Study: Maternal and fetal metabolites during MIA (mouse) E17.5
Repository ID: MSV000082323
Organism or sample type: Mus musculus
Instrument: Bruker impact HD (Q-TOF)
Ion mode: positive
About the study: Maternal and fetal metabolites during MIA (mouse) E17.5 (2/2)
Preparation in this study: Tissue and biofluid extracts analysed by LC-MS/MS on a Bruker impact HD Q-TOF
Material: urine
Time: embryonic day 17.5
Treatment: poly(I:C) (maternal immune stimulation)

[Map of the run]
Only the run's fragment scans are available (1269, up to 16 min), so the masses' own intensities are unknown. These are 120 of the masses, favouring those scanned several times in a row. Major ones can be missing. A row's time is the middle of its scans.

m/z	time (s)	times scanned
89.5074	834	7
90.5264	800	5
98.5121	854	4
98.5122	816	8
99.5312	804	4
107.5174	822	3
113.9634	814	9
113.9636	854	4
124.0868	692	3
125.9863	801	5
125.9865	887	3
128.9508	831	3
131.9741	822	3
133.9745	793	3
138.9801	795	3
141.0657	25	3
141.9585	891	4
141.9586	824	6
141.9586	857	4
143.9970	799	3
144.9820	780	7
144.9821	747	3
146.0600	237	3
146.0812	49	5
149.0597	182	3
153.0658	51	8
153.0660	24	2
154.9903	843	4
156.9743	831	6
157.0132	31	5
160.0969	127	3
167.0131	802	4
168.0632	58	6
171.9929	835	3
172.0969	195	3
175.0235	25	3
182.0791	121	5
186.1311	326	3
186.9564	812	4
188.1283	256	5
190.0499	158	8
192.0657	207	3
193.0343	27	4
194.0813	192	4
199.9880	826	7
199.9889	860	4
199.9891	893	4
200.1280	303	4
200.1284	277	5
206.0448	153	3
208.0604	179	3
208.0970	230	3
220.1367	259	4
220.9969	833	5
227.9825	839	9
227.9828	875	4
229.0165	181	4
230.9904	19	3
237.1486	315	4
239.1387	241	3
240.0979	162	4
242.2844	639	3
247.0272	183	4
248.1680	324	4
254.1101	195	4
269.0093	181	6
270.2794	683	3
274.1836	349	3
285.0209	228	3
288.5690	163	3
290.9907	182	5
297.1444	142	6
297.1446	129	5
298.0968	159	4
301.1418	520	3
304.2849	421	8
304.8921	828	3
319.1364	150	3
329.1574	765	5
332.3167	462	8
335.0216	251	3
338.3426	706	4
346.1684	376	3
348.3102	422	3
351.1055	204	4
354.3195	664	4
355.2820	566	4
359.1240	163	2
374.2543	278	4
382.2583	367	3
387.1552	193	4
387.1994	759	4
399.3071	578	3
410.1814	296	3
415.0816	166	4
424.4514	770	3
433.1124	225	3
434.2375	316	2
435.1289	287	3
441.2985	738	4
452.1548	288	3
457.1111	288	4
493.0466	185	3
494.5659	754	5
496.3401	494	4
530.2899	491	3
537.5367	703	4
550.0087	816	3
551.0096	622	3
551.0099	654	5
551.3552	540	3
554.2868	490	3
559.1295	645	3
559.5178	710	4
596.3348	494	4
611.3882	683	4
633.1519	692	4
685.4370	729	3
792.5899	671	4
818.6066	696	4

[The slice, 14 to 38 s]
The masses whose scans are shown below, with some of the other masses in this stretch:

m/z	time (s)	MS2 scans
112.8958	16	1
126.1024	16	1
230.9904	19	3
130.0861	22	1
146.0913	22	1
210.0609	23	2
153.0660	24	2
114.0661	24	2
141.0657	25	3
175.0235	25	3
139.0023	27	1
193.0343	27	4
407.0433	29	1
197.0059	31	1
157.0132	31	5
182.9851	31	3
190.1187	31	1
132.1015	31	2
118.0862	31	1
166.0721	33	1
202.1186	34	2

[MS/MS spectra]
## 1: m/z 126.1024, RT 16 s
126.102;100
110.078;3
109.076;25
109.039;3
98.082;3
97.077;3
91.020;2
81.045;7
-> Ion C6H12N3+, likely [M+H]+ of C6H11N3; structure open. Confidence 0.92. Likely class: Organonitrogen compounds.
Assigned peaks: 126.102 precursor | 109.076 C6H9N2+ (NH3 lost) | 97.077 C5H9N2+ (CH3N lost) | 81.045 C4H5N2+ (C2H7N lost)

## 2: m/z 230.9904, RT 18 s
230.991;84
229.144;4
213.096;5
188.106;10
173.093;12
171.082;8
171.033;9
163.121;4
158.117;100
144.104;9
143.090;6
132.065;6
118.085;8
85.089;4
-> No annotation.

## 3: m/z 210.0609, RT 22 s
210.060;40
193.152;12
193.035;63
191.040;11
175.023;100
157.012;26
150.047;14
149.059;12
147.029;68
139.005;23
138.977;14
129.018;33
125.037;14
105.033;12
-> The ion is C6H12NO7+. This scan alone may not settle the call. Confidence 0.98.
Assigned peaks: 210.060 precursor | 193.035 C6H9O7+ (NH3 lost) | 175.023 C6H7O6+ (H2O + NH3 lost) | 157.012 C6H5O5+ (2 H2O + NH3 lost) | 147.029 C5H7O5+ (CH5NO2 lost) | 129.018 C5H5O4+
Possible structures for C6H8O7 [M+NH4]+ (probability): Citric acid, O=C(O)CC(O)(CC(=O)O)C(=O)O, p=0.17 | not listed, p=0.83

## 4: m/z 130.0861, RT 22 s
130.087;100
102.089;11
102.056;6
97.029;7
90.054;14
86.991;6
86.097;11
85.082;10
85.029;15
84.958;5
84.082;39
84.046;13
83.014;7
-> Ion C6H12NO2+, likely [M+H]+ of C6H11NO2; structure open. Confidence 0.89. Likely class: Carboxylic acids and derivatives.
Assigned peaks: 130.087 precursor | 102.056 C4H8NO2+ (C2H4 lost) | 90.054 C3H8NO2+ (C3H4 lost) | 86.097 C5H12N+ (CO2 lost) | 85.029 C4H5O2+ (C2H7N lost) | 84.082 C5H10N+ (CH2O2 lost) | 84.046 C4H6NO+ (C2H6O lost)
Possible structures for C6H11NO2 [M+H]+ (probability): Pipecolic acid, O=C(O)C1CCCCN1, p=0.17 | 2-imino-3-methylpentanoic acid, CCC(C)C(=N)C(=O)O, p=0.03 | 2-iminohexanoic acid, CCCCC(=N)C(=O)O, p=0.03 | not listed, p=0.77

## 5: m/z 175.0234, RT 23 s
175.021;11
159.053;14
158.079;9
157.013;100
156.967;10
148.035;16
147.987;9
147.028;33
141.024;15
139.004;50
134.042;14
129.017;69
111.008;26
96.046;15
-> [M+H-H2O]+ of C6H8O7; best candidate, uncertain: Citric acid, O=C(O)CC(O)(CC(=O)O)C(=O)O. This scan alone may not settle the call. Confidence 0.59.
Assigned peaks: 157.013 C6H5O5+ (H2O lost) | 147.028 C5H7O5+ (CO lost) | 129.017 C5H5O4+ (CH2O2 lost) | 111.008 C5H3O3+ (CH2O2 + H2O lost)
Possible structures (probability): Citric acid, O=C(O)CC(O)(CC(=O)O)C(=O)O as [M+H-H2O]+, p=0.59 | Aconitic acid, O=C(O)C=C(CC(=O)O)C(=O)O as [M+H]+, p=0.06 | not listed, p=0.35

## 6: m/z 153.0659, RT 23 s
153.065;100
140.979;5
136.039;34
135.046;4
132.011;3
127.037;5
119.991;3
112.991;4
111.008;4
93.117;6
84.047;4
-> [M+H]+ of C7H8N2O2; best candidate, uncertain: N1-Methyl-4-pyridone-3-carboxamide, Cn1ccc(=O)c(C(N)=O)c1. Confidence 0.61.
Assigned peaks: 153.065 precursor | 136.039 C7H6NO2+ (NH3 lost)
Possible structures for C7H8N2O2 [M+H]+ (probability): N1-Methyl-4-pyridone-3-carboxamide, Cn1ccc(=O)c(C(N)=O)c1, p=0.61 | 2,5-dihydroxybenzenecarboximidamide, N=C(N)c1cc(O)ccc1O, p=0.06 | not listed, p=0.33

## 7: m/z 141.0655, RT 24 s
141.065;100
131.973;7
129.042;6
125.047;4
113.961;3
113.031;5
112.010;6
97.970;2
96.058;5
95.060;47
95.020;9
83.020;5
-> [M+H]+ of C6H8N2O2; best candidate, uncertain: Methylimidazoleacetic acid, Cn1cnc(CC(=O)O)c1. Confidence 0.52.
Assigned peaks: 141.065 precursor | 95.060 C5H7N2+ (CH2O2 lost)
Possible structures for C6H8N2O2 [M+H]+ (probability): Methylimidazoleacetic acid, Cn1cnc(CC(=O)O)c1, p=0.52 | not listed, p=0.48

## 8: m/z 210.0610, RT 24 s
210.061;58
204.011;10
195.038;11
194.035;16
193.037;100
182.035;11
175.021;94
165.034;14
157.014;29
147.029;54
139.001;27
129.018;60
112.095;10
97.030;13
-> Appears at about the same time as scan 5, and the two masses fit one molecule, C6H8O7, as [M+H-H2O]+ there and [M+NH4]+ here. So this ion is probably C6H12NO7+.

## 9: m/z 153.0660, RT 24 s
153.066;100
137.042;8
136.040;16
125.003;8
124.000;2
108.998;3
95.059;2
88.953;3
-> [M+H]+ of C7H8N2O2; best candidate, uncertain: N1-Methyl-4-pyridone-3-carboxamide, Cn1ccc(=O)c(C(N)=O)c1.

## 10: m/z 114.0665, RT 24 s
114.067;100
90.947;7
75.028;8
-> Tentative composition C4H8N3O+. This ion alone may not settle the call.

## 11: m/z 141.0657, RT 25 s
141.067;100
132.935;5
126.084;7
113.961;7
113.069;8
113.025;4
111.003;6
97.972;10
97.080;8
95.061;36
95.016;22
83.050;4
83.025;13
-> Ion C6H9N2O2+, likely [M+H]+ of C6H8N2O2; structure open.

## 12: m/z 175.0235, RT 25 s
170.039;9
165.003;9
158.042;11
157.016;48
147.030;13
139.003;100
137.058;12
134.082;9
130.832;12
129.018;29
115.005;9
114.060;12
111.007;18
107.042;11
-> [M+H-H2O]+ of C6H8O7; best candidate, uncertain: Citric acid, O=C(O)CC(O)(CC(=O)O)C(=O)O. This scan alone may not settle the call. Confidence 0.61.
Assigned peaks: 147.030 C5H7O5+ (CO lost) | 129.018 C5H5O4+ (CH2O2 lost) | 111.007 C5H3O3+ (CH2O2 + H2O lost)
Possible structures (probability): Citric acid, O=C(O)CC(O)(CC(=O)O)C(=O)O as [M+H-H2O]+, p=0.61 | Aconitic acid, O=C(O)C=C(CC(=O)O)C(=O)O as [M+H]+, p=0.07 | not listed, p=0.32

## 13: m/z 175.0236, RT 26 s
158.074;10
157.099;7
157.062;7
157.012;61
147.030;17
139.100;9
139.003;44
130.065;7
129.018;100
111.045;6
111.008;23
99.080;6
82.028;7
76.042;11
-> [M+H-H2O]+ of C6H8O7; best candidate, uncertain: Citric acid, O=C(O)CC(O)(CC(=O)O)C(=O)O. Confidence 0.62.
Assigned peaks: 157.012 C6H5O5+ (H2O lost) | 129.018 C5H5O4+ (CH2O2 lost) | 111.008 C5H3O3+ (CH2O2 + H2O lost)
Possible structures for C6H8O7 [M+H-H2O]+ (probability): Citric acid, O=C(O)CC(O)(CC(=O)O)C(=O)O, p=0.62 | 2-(dioxiran-3-ylmethyl)-2-hydroxybutanedioic acid, O=C(O)CC(O)(CC1OO1)C(=O)O, p=0.07 | 2-[(3R)-3,5,5-trihydroxy-2-oxooxolan-3-yl]acetic acid, O=C(O)CC1(O)CC(O)(O)OC1=O, p=0.05 | not listed, p=0.26

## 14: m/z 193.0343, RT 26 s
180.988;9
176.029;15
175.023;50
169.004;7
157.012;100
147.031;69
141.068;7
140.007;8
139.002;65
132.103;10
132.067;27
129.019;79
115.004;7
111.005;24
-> Comes out with scan 5, and the two masses fit one molecule, C6H8O7, as [M+H-H2O]+ there and [M+H]+ here. [M+H]+ of C6H8O7; best candidate, uncertain: Citric acid, O=C(O)CC(O)(CC(=O)O)C(=O)O. This scan alone may not settle the call. Confidence 0.58.
Assigned peaks: 175.023 C6H7O6+ (H2O lost) | 157.012 C6H5O5+ (2 H2O lost) | 129.019 C5H5O4+ (CH2O2 + H2O lost) | 115.004 C4H3O4+ (C2H6O3 lost)
Possible structures for C6H8O7 [M+H]+ (probability): Citric acid, O=C(O)CC(O)(CC(=O)O)C(=O)O, p=0.58 | Isocitric acid, O=C(O)CC(C(=O)O)C(O)C(=O)O, p=0.04 | 2-(dioxiran-3-ylmethyl)-2-hydroxybutanedioic acid, O=C(O)CC(O)(CC1OO1)C(=O)O, p=0.03 | 3,5,6-trihydroxy-4-oxooxane-2-carboxylic acid, O=C1C(O)C(O)OC(C(=O)O)C1O, p=0.03 | 1-hydroxypropane-1,1,3-tricarboxylic acid, O=C(O)CCC(O)(C(=O)O)C(=O)O, p=0.03 | not listed, p=0.29

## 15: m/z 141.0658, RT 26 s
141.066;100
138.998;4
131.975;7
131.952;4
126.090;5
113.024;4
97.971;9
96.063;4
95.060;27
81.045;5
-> [M+H]+ of C6H8N2O2; best candidate, uncertain: Methylimidazoleacetic acid, Cn1cnc(CC(=O)O)c1.

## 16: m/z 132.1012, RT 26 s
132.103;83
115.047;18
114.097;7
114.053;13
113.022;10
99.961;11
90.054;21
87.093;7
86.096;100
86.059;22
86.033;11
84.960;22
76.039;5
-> Ion C6H14NO2+, likely [M+H]+ of C6H13NO2; structure open. Confidence 0.82.
Assigned peaks: 132.103 precursor | 90.054 C3H8NO2+ (C3H6 lost) | 86.096 C5H12N+ (CH2O2 lost) | 76.039 C2H6NO2+ (C4H8 lost)

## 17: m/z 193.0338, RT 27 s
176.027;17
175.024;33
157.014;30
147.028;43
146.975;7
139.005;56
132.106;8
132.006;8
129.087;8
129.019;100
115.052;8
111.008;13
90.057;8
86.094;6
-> Elutes with scan 5, and together they fit one molecule, C6H8O7, as [M+H-H2O]+ there and [M+H]+ here. [M+H]+ of C6H8O7, probably Citric acid, O=C(O)CC(O)(CC(=O)O)C(=O)O. Confidence 0.83. Likely class: Carboxylic acids and derivatives. This scan alone may not settle the call.
Assigned peaks: 175.024 C6H7O6+ (H2O lost) | 157.014 C6H5O5+ (2 H2O lost) | 147.028 C5H7O5+ (CH2O2 lost) | 129.019 C5H5O4+ (CH2O2 + H2O lost) | 111.008 C5H3O3+
Possible structures for C6H8O7 [M+H]+ (probability): Citric acid, O=C(O)CC(O)(CC(=O)O)C(=O)O, p=0.83 | not listed, p=0.17

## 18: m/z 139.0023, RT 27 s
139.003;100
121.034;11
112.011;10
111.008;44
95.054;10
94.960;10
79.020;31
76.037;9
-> Tentative composition C6H3O4+. May be an in-source fragment.

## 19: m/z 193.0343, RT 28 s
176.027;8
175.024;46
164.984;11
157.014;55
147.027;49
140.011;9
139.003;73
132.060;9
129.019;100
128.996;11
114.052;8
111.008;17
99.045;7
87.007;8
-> Comes out with scan 5, and the two masses fit one molecule, C6H8O7, as [M+H-H2O]+ there and [M+H]+ here. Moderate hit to Citric acid, O=C(O)CC(O)(CC(=O)O)C(=O)O; C6H8O7 as [M+H]+. The formula is firmer than the structure.
Assigned peaks: 175.024 C6H7O6+ (H2O lost) | 157.014 C6H5O5+ (2 H2O lost) | 129.019 C5H5O4+ (CH2O2 + H2O lost) | 111.008 C5H3O3+

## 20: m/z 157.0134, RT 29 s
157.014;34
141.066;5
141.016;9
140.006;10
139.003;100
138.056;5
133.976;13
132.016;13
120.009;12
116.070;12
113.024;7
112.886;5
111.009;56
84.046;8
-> Elutes with scan 17, and the two masses fit one molecule, C6H8O7, as [M+H]+ there and [M+H-2H2O]+ here. That would make the ion C6H5O5+.
Assigned peaks: 157.014 precursor | 113.024 C5H5O3+ (CO2 lost) | 111.009 C5H3O3+ (CH2O2 lost)

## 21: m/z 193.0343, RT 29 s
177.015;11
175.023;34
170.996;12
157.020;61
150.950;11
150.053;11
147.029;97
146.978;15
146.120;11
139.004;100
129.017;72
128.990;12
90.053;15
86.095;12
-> Appears at about the same time as scan 5, and the two masses fit one molecule, C6H8O7, as [M+H-H2O]+ there and [M+H]+ here. From this scan alone: Neutral losses: H2O to 175.023, CH2O2 to 147.029, 3 H2O to 139.004, CH2O2 + H2O to 129.017.

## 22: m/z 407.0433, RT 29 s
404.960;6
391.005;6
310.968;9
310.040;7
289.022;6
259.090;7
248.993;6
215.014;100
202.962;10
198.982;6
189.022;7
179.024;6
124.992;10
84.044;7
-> Appears at about the same time as scan 17, and together they fit one molecule, C6H8O7, as [M+H]+ there and [2M+Na]+ here. [2M+Na]+ of C6H8O7, probably Citric acid, O=C(O)CC(O)(CC(=O)O)C(=O)O. Confidence 0.83. Likely class: Carboxylic acids and derivatives. This ion alone may not settle the call.
Assigned peaks: 215.014 C6H8NaO7+

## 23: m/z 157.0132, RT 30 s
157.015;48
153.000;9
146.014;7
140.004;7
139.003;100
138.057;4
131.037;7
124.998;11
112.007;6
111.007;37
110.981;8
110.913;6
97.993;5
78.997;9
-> Elutes with scan 17, and together they fit one molecule, C6H8O7, as [M+H]+ there and [M+H-2H2O]+ here. So this ion is probably C6H5O5+.
Assigned peaks: 157.015 precursor | 111.007 C5H3O3+ (CH2O2 lost)
Possible structures for C6H4O5 [M+H]+ (probability): 2-hydroxy-6-oxopyran-4-carboxylic acid, O=C(O)c1cc(O)oc(=O)c1, p=0.12 | 3-hydroxy-4-oxopyran-2-carboxylic acid, O=C(O)c1occc(=O)c1O, p=0.04 | 5-hydroxy-4-oxopyran-3-carboxylic acid, O=C(O)c1cocc(O)c1=O, p=0.03 | not listed, p=0.81

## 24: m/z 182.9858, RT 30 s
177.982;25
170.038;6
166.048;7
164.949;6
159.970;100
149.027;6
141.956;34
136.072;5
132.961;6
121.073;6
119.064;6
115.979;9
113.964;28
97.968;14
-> Reads as inorganic or metal-containing ion. Confidence 0.80.

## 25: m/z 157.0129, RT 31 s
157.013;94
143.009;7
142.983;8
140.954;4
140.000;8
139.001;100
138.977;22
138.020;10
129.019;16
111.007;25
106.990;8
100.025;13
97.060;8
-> Appears at about the same time as scan 17, and the two masses fit one molecule, C6H8O7, as [M+H]+ there and [M+H-2H2O]+ here. That would make the ion C6H5O5+.

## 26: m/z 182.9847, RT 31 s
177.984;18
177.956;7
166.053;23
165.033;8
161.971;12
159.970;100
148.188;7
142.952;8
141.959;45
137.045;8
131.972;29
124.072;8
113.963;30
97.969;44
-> Reads as inorganic or metal-containing ion. Confidence 0.80.

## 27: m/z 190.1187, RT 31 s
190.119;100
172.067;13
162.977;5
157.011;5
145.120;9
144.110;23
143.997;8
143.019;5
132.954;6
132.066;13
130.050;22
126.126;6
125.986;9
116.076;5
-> The ion is C7H16N3O3+. This scan alone may not settle the call.

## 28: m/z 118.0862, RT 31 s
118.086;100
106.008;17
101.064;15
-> Tentative composition C5H12NO2+. This scan alone may not settle the call.

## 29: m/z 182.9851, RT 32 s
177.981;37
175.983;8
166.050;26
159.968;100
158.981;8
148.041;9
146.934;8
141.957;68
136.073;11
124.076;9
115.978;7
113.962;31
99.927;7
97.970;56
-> Reads as inorganic or metal-containing ion. Confidence 0.80.

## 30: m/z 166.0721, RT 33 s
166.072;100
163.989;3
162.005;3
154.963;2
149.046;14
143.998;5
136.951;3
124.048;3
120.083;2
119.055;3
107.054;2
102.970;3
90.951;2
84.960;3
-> Ion C6H8N5O+, likely [M+H]+ of C6H7N5O; structure open.

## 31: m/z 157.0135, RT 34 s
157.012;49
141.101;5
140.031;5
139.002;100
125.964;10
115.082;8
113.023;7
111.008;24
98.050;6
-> Appears at about the same time as scan 17, and together they fit one molecule, C6H8O7, as [M+H]+ there and [M+H-2H2O]+ here. So this ion is probably C6H5O5+.
Assigned peaks: 157.012 precursor | 113.023 C5H5O3+ (CO2 lost) | 111.008 C5H3O3+ (CH2O2 lost)
Possible structures for C6H4O5 [M+H]+ (probability): 4,7-dioxo-1,3-dioxepine-2-carbaldehyde, O=CC1OC(=O)C=CC(=O)O1, p=0.11 | furo[3,4-d][1,3]dioxole-4-carboxylic acid, O=C(O)c1occ2c1OCO2, p=0.04 | not listed, p=0.85

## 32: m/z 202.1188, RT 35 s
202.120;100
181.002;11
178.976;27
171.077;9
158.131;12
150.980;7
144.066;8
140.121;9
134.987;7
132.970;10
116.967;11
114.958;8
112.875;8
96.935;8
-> Neutral losses: CH5N to 171.077.

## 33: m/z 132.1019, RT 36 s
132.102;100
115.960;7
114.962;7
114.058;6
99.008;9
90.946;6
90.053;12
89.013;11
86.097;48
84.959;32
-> Ion C6H14NO2+, likely [M+H]+ of C6H13NO2; structure open.

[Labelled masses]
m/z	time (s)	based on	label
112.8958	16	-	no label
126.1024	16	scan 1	probably C6H11N3 [M+H]+
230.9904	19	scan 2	no label
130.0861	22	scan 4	probably C6H11NO2 [M+H]+
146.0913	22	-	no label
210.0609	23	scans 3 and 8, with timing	probably [M+NH4]+ of the molecule that gives 193.0343 (likely Citric acid)
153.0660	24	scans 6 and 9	tentatively N1-Methyl-4-pyridone-3-carboxamide, C7H8N2O2 [M+H]+
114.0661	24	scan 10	tentatively C4H8N3O+
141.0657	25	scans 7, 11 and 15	tentatively Methylimidazoleacetic acid, C6H8N2O2 [M+H]+
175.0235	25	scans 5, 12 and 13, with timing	probably [M+H-H2O]+ of the molecule that gives 193.0343 (likely Citric acid)
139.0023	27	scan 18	tentatively C6H3O4+
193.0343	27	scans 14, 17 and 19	likely Citric acid, C6H8O7 [M+H]+
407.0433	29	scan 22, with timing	probably [2M+Na]+ of the molecule that gives 193.0343 (likely Citric acid)
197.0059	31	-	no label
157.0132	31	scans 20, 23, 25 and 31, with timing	probably [M+H-2H2O]+ of the molecule that gives 193.0343 (likely Citric acid)
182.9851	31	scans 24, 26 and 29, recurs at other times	probably an inorganic or metal-containing ion (perhaps background, or a peak's tail)
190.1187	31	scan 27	probably C7H16N3O3+
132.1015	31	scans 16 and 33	probably C6H13NO2 [M+H]+
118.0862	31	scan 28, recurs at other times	tentatively C5H12NO2+ (perhaps background, or a peak's tail)
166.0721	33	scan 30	probably C6H7N5O [M+H]+
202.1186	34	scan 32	no label

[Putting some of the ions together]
- At 27 s, 5 masses probably come from one molecule, likely Citric acid (C6H8O7): 193.0343 [M+H]+, 210.0609 [M+NH4]+, 175.0235 [M+H-H2O]+, 157.0132 [M+H-2H2O]+ and 407.0433 [2M+Na]+.